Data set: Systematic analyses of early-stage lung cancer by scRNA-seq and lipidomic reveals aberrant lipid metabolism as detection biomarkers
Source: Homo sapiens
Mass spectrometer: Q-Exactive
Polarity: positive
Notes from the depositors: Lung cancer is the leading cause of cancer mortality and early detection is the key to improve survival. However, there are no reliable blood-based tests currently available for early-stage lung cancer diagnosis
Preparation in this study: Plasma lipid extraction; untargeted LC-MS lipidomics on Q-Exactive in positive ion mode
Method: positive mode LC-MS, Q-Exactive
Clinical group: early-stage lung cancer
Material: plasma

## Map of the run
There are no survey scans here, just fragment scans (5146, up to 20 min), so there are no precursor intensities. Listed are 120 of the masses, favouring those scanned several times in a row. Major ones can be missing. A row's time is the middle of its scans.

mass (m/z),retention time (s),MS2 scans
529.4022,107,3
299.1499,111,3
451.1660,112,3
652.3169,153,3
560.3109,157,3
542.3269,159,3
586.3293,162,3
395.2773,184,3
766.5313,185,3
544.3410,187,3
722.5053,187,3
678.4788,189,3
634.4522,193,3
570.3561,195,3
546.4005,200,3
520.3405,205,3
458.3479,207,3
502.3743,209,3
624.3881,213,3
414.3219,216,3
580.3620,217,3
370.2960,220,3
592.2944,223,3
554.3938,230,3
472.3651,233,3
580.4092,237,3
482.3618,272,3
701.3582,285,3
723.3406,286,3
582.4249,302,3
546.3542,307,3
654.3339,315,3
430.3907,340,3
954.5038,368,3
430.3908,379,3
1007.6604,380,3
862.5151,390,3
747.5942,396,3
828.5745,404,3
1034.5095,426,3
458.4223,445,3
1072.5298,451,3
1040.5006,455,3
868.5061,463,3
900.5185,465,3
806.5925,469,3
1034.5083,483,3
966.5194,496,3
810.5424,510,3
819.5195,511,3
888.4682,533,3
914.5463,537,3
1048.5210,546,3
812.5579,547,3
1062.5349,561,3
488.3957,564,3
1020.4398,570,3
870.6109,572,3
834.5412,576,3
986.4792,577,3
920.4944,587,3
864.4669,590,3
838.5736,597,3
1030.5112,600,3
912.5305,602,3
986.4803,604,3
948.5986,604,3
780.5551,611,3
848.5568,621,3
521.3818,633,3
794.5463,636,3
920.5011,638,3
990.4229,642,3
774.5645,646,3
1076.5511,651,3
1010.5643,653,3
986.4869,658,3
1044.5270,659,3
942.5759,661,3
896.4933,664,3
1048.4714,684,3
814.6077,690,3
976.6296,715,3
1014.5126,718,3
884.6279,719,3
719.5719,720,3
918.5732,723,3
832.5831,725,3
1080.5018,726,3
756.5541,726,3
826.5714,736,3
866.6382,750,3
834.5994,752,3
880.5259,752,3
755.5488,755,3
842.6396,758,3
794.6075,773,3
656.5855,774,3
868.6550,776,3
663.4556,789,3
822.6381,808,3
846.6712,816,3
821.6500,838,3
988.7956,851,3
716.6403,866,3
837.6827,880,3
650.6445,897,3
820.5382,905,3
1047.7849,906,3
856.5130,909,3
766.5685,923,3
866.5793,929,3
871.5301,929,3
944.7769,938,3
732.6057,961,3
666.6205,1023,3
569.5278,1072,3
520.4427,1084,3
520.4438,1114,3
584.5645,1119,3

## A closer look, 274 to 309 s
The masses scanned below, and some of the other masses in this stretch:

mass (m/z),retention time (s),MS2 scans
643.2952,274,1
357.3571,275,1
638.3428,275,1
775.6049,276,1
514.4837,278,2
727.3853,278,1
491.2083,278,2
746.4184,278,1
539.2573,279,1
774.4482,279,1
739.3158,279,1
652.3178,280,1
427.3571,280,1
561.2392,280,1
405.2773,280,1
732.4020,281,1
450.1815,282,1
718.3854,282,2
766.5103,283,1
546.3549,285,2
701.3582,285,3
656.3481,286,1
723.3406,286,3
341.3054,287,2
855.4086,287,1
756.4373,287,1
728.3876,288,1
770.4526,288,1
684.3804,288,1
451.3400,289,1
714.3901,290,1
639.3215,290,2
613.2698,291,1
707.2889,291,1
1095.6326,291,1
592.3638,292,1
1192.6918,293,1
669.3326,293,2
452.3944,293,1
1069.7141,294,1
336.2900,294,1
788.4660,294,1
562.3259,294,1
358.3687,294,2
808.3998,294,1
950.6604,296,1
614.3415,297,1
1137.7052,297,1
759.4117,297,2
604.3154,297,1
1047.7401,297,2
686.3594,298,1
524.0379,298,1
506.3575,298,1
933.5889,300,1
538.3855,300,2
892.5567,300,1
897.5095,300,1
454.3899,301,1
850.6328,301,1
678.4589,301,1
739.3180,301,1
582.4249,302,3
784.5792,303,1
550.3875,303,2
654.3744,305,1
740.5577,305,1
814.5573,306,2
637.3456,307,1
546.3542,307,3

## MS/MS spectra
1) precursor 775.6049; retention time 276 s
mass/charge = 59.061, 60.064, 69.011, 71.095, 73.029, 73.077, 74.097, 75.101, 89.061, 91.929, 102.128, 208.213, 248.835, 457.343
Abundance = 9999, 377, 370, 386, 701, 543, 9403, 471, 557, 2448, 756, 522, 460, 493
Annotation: Low-mass fragments fit 102.128 C6H16N+, 89.061 C4H9O2+, 74.097 C4H12N+, 73.077 C3H9N2+, 73.029 C3H5O2+, 59.061 C2H7N2+.

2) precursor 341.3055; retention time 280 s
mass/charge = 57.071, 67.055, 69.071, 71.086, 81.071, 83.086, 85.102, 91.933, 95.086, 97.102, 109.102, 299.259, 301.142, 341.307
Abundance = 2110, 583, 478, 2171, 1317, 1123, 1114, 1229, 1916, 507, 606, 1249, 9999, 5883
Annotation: Ion formula C21H41O3+; adduct and structure open.

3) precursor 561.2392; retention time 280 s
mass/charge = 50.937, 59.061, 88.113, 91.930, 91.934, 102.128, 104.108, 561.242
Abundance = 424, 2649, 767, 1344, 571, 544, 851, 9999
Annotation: Low-mass fragments fit 104.108 C5H14NO+, 102.128 C6H16N+, 88.113 C5H14N+, 59.061 C2H7N2+. Possible markers: 104.108 (choline).

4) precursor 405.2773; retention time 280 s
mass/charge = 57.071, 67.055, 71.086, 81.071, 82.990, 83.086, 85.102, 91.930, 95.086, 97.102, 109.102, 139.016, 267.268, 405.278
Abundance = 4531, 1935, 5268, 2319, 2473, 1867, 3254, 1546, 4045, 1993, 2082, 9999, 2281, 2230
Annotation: Best ion formula, uncertain: C21H42O5P+.
Peaks: 405.278 = C21H42O5P+ (precursor) | 267.268 = C18H35O+ | 139.016 = C3H8O4P+ | 109.102 = C8H13+ | 97.102 = C7H13+ | 95.086 = C7H11+ | 85.102 = C6H13+ | 83.086 = C6H11+ | 82.990 = H4O3P+ | 81.071 = C6H9+ | 71.086 = C5H11+ | 67.055 = C5H7+ | 57.071 = C4H9+
Candidates for C21H41O5P [M+H]+, with the chance of each: 0.17 CCCCCCCCCCCCCCCCCC(=O)OCC1COP(O)O1 (in silico) | 0.83 none of these

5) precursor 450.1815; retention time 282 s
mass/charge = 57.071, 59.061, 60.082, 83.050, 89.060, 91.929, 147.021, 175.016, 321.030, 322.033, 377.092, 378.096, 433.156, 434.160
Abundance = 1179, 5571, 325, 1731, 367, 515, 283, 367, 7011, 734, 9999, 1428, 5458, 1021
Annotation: Neutral losses: NH3 to 433.156. Low-mass fragments fit 59.061 C2H7N2+, 57.071 C4H9+. Tentative formulas, best first: C26H25N3NaO3+ 0.10.

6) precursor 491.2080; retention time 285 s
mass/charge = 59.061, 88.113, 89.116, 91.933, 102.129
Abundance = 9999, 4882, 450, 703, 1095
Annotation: Low-mass fragments fit 102.129 C6H16N+, 88.113 C5H14N+, 59.061 C2H7N2+.

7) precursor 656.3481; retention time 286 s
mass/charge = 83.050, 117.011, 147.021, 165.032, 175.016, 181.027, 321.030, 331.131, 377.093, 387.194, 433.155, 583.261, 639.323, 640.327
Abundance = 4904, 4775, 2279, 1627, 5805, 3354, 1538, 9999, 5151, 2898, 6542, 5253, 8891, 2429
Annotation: Neutral losses: NH3 to 639.323.

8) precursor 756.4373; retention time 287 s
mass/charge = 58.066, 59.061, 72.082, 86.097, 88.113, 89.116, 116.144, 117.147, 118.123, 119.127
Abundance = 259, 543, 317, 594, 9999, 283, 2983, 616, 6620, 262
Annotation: Low-mass fragments fit 118.123 C6H16NO+, 116.144 C7H18N+, 88.113 C5H14N+, 86.097 C5H12N+, 59.061 C2H7N2+. Tentative formulas, best first: C35H66NO16+ 0.27.

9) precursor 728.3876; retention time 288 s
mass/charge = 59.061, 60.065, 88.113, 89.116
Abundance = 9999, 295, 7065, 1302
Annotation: Low-mass fragments fit 88.113 C5H14N+, 59.061 C2H7N2+.

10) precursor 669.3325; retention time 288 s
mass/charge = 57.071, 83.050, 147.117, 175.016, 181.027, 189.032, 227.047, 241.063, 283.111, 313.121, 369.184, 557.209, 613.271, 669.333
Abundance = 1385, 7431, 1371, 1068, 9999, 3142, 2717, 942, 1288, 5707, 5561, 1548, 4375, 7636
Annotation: C34H55O9P2+; most likely C34H54O9P2 as [M+H]+. No structure assigned.
Peaks: 669.333 = C34H55O9P2+ (precursor) | 613.271 = C30H47O9P2+ loss of C4H8 | 557.209 = C26H39O9P2+ | 369.184 = C19H30O5P+ | 313.121 = C15H22O5P+ | 283.111 = C14H20O4P+ | 241.063 = C11H14O4P+ | 227.047 = C10H12O4P+ | 189.032 = C7H10O4P+ | 181.027 = C5H10O5P+ | 175.016 = C6H8O4P+ | 147.117 = C11H15+ | 83.050 = C5H7O+ | 57.071 = C4H9+
Candidates for C34H54O9P2 [M+H]+, with the chance of each: 0.19 COP(=O)(OCC1(CO)COP(=O)(Oc2ccc(C(C)(C)C)cc2C(C)(C)C)OC1)Oc1ccc(C(C)(C)C)cc1C(C)(C)C (in silico) | 0.81 none of these

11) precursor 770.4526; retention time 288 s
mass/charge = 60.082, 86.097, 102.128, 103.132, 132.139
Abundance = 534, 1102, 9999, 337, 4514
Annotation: Low-mass fragments fit 132.139 C7H18NO+, 102.128 C6H16N+, 86.097 C5H12N+, 60.082 C3H10N+.

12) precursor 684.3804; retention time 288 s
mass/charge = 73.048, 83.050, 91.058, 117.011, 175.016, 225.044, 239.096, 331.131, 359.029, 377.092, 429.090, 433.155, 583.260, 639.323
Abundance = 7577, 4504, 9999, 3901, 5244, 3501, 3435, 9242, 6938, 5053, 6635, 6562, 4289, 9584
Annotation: Neutral losses: C2H7N to 639.323.

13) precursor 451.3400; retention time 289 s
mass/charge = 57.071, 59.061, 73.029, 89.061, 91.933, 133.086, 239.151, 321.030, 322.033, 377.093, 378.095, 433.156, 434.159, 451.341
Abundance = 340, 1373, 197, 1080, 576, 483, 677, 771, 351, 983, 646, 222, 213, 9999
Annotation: Low-mass fragments fit 89.061 C4H9O2+, 73.029 C3H5O2+, 59.061 C2H7N2+, 57.071 C4H9+. Possible markers: 89.061 (polyethylene glycol unit).

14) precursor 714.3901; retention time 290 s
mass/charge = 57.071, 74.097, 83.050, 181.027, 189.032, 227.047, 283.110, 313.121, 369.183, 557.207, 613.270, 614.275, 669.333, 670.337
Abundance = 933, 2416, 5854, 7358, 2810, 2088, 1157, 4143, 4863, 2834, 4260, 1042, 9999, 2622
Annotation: Neutral losses: C2H7N to 669.333. Low-mass fragments fit 74.097 C4H12N+, 57.071 C4H9+.

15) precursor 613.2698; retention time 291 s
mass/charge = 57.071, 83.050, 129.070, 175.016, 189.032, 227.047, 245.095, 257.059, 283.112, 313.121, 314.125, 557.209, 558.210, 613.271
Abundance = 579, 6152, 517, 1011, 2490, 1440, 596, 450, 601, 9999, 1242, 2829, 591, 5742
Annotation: Neutral losses: C4H8 to 557.209. Low-mass fragments fit 129.070 C10H9+, 57.071 C4H9+.

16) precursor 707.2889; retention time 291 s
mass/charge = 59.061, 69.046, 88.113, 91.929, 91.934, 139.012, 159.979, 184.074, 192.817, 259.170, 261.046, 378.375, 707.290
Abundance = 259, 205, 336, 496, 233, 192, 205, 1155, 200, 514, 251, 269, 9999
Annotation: Elutes with scan 10, and the two masses fit one molecule, C34H54O9P2, as [M+H]+ there and [M+K]+ here. From this scan alone: Low-mass fragments fit 88.113 C5H14N+, 69.046 C3H5N2+, 59.061 C2H7N2+.

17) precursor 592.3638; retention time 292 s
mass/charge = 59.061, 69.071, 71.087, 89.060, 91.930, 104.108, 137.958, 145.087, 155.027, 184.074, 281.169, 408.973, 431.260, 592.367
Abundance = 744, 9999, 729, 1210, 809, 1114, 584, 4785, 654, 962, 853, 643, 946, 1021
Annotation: Low-mass fragments fit 104.108 C5H14NO+, 89.060 C4H9O2+, 71.087 C5H11+, 69.071 C5H9+, 59.061 C2H7N2+.

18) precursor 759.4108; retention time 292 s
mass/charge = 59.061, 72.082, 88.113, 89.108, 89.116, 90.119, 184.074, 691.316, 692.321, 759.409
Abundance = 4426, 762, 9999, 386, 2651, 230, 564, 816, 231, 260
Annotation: Best ion formula, uncertain: C37H65N2O10P2+. This ion alone may not settle the call.
Peaks: 759.409 = C37H65N2O10P2+ (precursor) | 88.113 = C5H14N+ | 72.082 = C4H10N+ | 59.061 = C2H7N2+

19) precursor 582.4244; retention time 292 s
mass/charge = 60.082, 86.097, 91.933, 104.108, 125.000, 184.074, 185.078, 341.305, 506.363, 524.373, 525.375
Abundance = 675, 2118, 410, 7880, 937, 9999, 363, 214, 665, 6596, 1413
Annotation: Low-mass fragments fit 104.108 C5H14NO+, 86.097 C5H12N+, 60.082 C3H10N+. Possible markers: 104.108 (choline).

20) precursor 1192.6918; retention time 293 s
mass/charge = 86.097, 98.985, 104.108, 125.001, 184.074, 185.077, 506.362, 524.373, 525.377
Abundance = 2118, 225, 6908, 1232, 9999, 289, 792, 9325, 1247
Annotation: Low-mass fragments fit 104.108 C5H14NO+, 86.097 C5H12N+. Possible markers: 104.108 (choline).

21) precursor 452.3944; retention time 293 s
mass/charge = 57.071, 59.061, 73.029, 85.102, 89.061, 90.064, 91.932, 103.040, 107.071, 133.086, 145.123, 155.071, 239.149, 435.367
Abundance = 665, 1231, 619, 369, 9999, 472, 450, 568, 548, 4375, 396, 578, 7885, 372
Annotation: Tentatively CCCCCCCCCCCCCCOCCOCCOCCOCCOCCO or a related isomer (C24H50O6, [M+NH4]+). Class: Organooxygen compounds.
Peaks: 239.149 = C10H23O6+ | 155.071 = C8H11O3+ | 107.071 = C4H11O3+ | 103.040 = C4H7O3+ | 73.029 = C3H5O2+ | 57.071 = C4H9+

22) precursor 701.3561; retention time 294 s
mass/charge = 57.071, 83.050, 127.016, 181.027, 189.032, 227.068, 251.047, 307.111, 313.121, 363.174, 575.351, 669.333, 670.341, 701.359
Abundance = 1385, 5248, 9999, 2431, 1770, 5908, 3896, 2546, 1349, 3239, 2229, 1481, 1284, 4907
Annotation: C35H59O10P2+; most likely C35H58O10P2 as [M+H]+. No structure assigned.
Peaks: 701.359 = C35H59O10P2+ (precursor) | 670.341 = C34H56O9P2+• | 669.333 = C34H55O9P2+ loss of CH4O | 313.121 = C15H22O5P+ | 227.068 = C7H16O6P+ | 189.032 = C7H10O4P+ | 181.027 = C5H10O5P+ | 127.016 = C2H8O4P+ | 83.050 = C5H7O+ | 57.071 = C4H9+
Candidates for C35H58O10P2 [M+H]+, with the chance of each: 0.20 COP(=O)(OC)OCC(CO)(CO)COP(=O)(Oc1ccc(C(C)(C)C)cc1C(C)(C)C)Oc1ccc(C(C)(C)C)cc1C(C)(C)C (in silico) | 0.80 none of these

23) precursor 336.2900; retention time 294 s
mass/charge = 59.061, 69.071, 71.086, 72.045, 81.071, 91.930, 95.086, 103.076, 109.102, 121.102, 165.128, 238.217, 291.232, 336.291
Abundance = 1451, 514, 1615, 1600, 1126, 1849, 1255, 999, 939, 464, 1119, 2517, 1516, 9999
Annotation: Neutral losses: C2H7N to 291.232. Low-mass fragments fit 121.102 C9H13+, 109.102 C8H13+, 95.086 C7H11+, 81.071 C6H9+, 72.045 C3H6NO+, 71.086 C5H11+, 69.071 C5H9+, 59.061 C2H7N2+.

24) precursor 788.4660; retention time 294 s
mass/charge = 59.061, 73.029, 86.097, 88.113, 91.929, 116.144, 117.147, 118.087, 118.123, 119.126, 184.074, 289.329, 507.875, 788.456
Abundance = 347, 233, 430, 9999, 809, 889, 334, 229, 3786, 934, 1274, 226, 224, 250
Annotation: Low-mass fragments fit 118.123 C6H16NO+, 116.144 C7H18N+, 88.113 C5H14N+.

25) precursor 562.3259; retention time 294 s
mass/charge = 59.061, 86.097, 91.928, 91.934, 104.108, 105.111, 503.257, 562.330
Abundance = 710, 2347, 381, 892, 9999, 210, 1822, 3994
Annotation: A weak lead: LPC 18:0, C26H54NO7P, [M+K]+.
Peaks: 562.330 = C26H54KNO7P+ (precursor) | 503.257 = C23H45KO7P+ loss of C3H9N | 104.108 = C5H14NO+ | 86.097 = C5H12N+

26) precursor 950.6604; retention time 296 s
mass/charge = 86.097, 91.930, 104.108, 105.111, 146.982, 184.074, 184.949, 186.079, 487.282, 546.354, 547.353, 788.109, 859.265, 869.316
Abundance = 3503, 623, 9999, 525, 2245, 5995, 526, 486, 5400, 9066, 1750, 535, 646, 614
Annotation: Low-mass fragments fit 104.108 C5H14NO+, 86.097 C5H12N+. Possible markers: 104.108 (choline).

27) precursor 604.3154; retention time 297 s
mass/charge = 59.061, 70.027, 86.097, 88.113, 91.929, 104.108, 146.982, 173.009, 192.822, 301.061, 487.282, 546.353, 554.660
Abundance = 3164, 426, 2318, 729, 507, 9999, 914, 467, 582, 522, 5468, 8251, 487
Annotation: Low-mass fragments fit 104.108 C5H14NO+, 88.113 C5H14N+, 86.097 C5H12N+, 59.061 C2H7N2+. Possible markers: 104.108 (choline), 86.097 (leucine or isoleucine immonium).

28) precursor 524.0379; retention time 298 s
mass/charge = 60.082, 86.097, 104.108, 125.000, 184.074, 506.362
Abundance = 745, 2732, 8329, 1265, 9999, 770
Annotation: Low-mass fragments fit 104.108 C5H14NO+, 86.097 C5H12N+, 60.082 C3H10N+. Possible markers: 104.108 (choline).

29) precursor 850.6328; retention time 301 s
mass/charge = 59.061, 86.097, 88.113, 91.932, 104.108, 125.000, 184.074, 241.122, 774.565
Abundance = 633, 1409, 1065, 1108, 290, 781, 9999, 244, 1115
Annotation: Ion formula C49H89NO8P+; adduct and structure open. Class: Glycerophospholipids. This scan alone may not settle the call.
Peaks: 774.565 = C46H79O7P+• | 125.000 = C2H6O4P+ | 88.113 = C5H14N+ | 86.097 = C5H12N+

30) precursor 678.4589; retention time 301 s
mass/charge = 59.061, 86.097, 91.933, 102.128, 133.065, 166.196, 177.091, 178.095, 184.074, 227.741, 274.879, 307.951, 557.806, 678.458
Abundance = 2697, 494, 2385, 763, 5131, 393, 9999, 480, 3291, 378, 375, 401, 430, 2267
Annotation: Low-mass fragments fit 102.128 C6H16N+, 59.061 C2H7N2+.

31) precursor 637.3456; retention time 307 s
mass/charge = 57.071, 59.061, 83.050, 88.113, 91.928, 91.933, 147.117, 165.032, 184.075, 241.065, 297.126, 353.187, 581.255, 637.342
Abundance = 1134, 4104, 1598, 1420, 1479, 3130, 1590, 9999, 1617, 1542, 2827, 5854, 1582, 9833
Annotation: Low-mass fragments fit 147.117 C11H15+, 88.113 C5H14N+, 59.061 C2H7N2+, 57.071 C4H9+.

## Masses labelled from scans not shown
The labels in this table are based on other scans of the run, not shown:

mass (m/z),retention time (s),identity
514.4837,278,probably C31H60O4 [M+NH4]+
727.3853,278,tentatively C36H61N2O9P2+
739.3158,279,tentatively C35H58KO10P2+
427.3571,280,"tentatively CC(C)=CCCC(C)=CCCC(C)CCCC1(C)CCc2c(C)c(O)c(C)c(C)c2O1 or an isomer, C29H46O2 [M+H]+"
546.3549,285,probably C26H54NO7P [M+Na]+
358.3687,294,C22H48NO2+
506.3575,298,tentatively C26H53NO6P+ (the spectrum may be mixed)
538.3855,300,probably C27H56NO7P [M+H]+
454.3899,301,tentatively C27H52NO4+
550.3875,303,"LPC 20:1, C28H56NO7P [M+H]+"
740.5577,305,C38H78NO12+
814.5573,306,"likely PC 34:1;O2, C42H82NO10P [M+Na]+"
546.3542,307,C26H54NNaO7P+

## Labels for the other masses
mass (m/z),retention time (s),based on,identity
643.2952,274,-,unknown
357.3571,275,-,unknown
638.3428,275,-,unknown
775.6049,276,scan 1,unknown
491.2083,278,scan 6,unknown
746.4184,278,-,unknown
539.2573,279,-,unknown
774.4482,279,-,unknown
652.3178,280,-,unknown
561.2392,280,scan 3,unknown
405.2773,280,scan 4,tentatively C21H42O5P+
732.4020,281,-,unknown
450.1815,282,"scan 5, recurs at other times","unknown (perhaps background, or a peak's tail)"
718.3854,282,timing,probably [M+NH4]+ of the molecule that gives 701.3582 (C35H58O10P2)
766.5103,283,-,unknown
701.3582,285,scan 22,probably C35H58O10P2 [M+H]+
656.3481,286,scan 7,unknown
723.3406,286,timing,probably [M+Na]+ of the molecule that gives 701.3582 (C35H58O10P2)
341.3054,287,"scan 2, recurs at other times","probably C21H41O3+ (perhaps background, or a peak's tail)"
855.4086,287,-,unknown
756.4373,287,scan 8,unknown
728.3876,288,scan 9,unknown
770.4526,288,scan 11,unknown
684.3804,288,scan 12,unknown
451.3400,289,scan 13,unknown
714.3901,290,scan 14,unknown
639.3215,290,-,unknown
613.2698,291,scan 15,unknown
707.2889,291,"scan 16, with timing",probably [M+K]+ of the molecule that gives 669.3326 (C34H54O9P2)
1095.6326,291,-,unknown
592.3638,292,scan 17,unknown
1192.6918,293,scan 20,unknown
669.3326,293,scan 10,probably C34H54O9P2 [M+H]+
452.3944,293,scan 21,"tentatively CCCCCCCCCCCCCCOCCOCCOCCOCCOCCO or an isomer, C24H50O6 [M+NH4]+, usually a lab contaminant"
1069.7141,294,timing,probably [2M+Na]+ of the molecule that gives 562.3259 (tentatively LPC 18:0)
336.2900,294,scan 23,unknown
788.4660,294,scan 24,unknown
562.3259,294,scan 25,"tentatively LPC 18:0, C26H54NO7P [M+K]+"
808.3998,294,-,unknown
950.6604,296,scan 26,unknown
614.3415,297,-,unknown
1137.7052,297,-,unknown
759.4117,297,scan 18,tentatively C37H65N2O10P2+
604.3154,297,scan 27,unknown
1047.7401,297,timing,probably [2M+H]+ of the molecule that gives 562.3259 (tentatively LPC 18:0)
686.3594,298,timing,probably [M+NH4]+ of the molecule that gives 669.3326 (C34H54O9P2)
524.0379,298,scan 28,unknown
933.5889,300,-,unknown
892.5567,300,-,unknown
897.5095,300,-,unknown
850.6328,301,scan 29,probably C49H89NO8P+
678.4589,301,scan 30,unknown
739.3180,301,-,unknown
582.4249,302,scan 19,unknown
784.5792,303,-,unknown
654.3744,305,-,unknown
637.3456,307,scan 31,unknown

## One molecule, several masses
- At 285 s, 3 masses probably come from one molecule, C35H58O10P2: 701.3582 [M+H]+, 723.3406 [M+Na]+ and 718.3854 [M+NH4]+.
- At 293 s, 3 masses probably come from one molecule, C34H54O9P2: 669.3326 [M+H]+, 686.3594 [M+NH4]+ and 707.2889 [M+K]+.
- At 294 s, 3 masses probably come from one molecule, tentatively LPC 18:0 (C26H54NO7P): 562.3259 [M+K]+, 1047.7401 [2M+H]+ and 1069.7141 [2M+Na]+.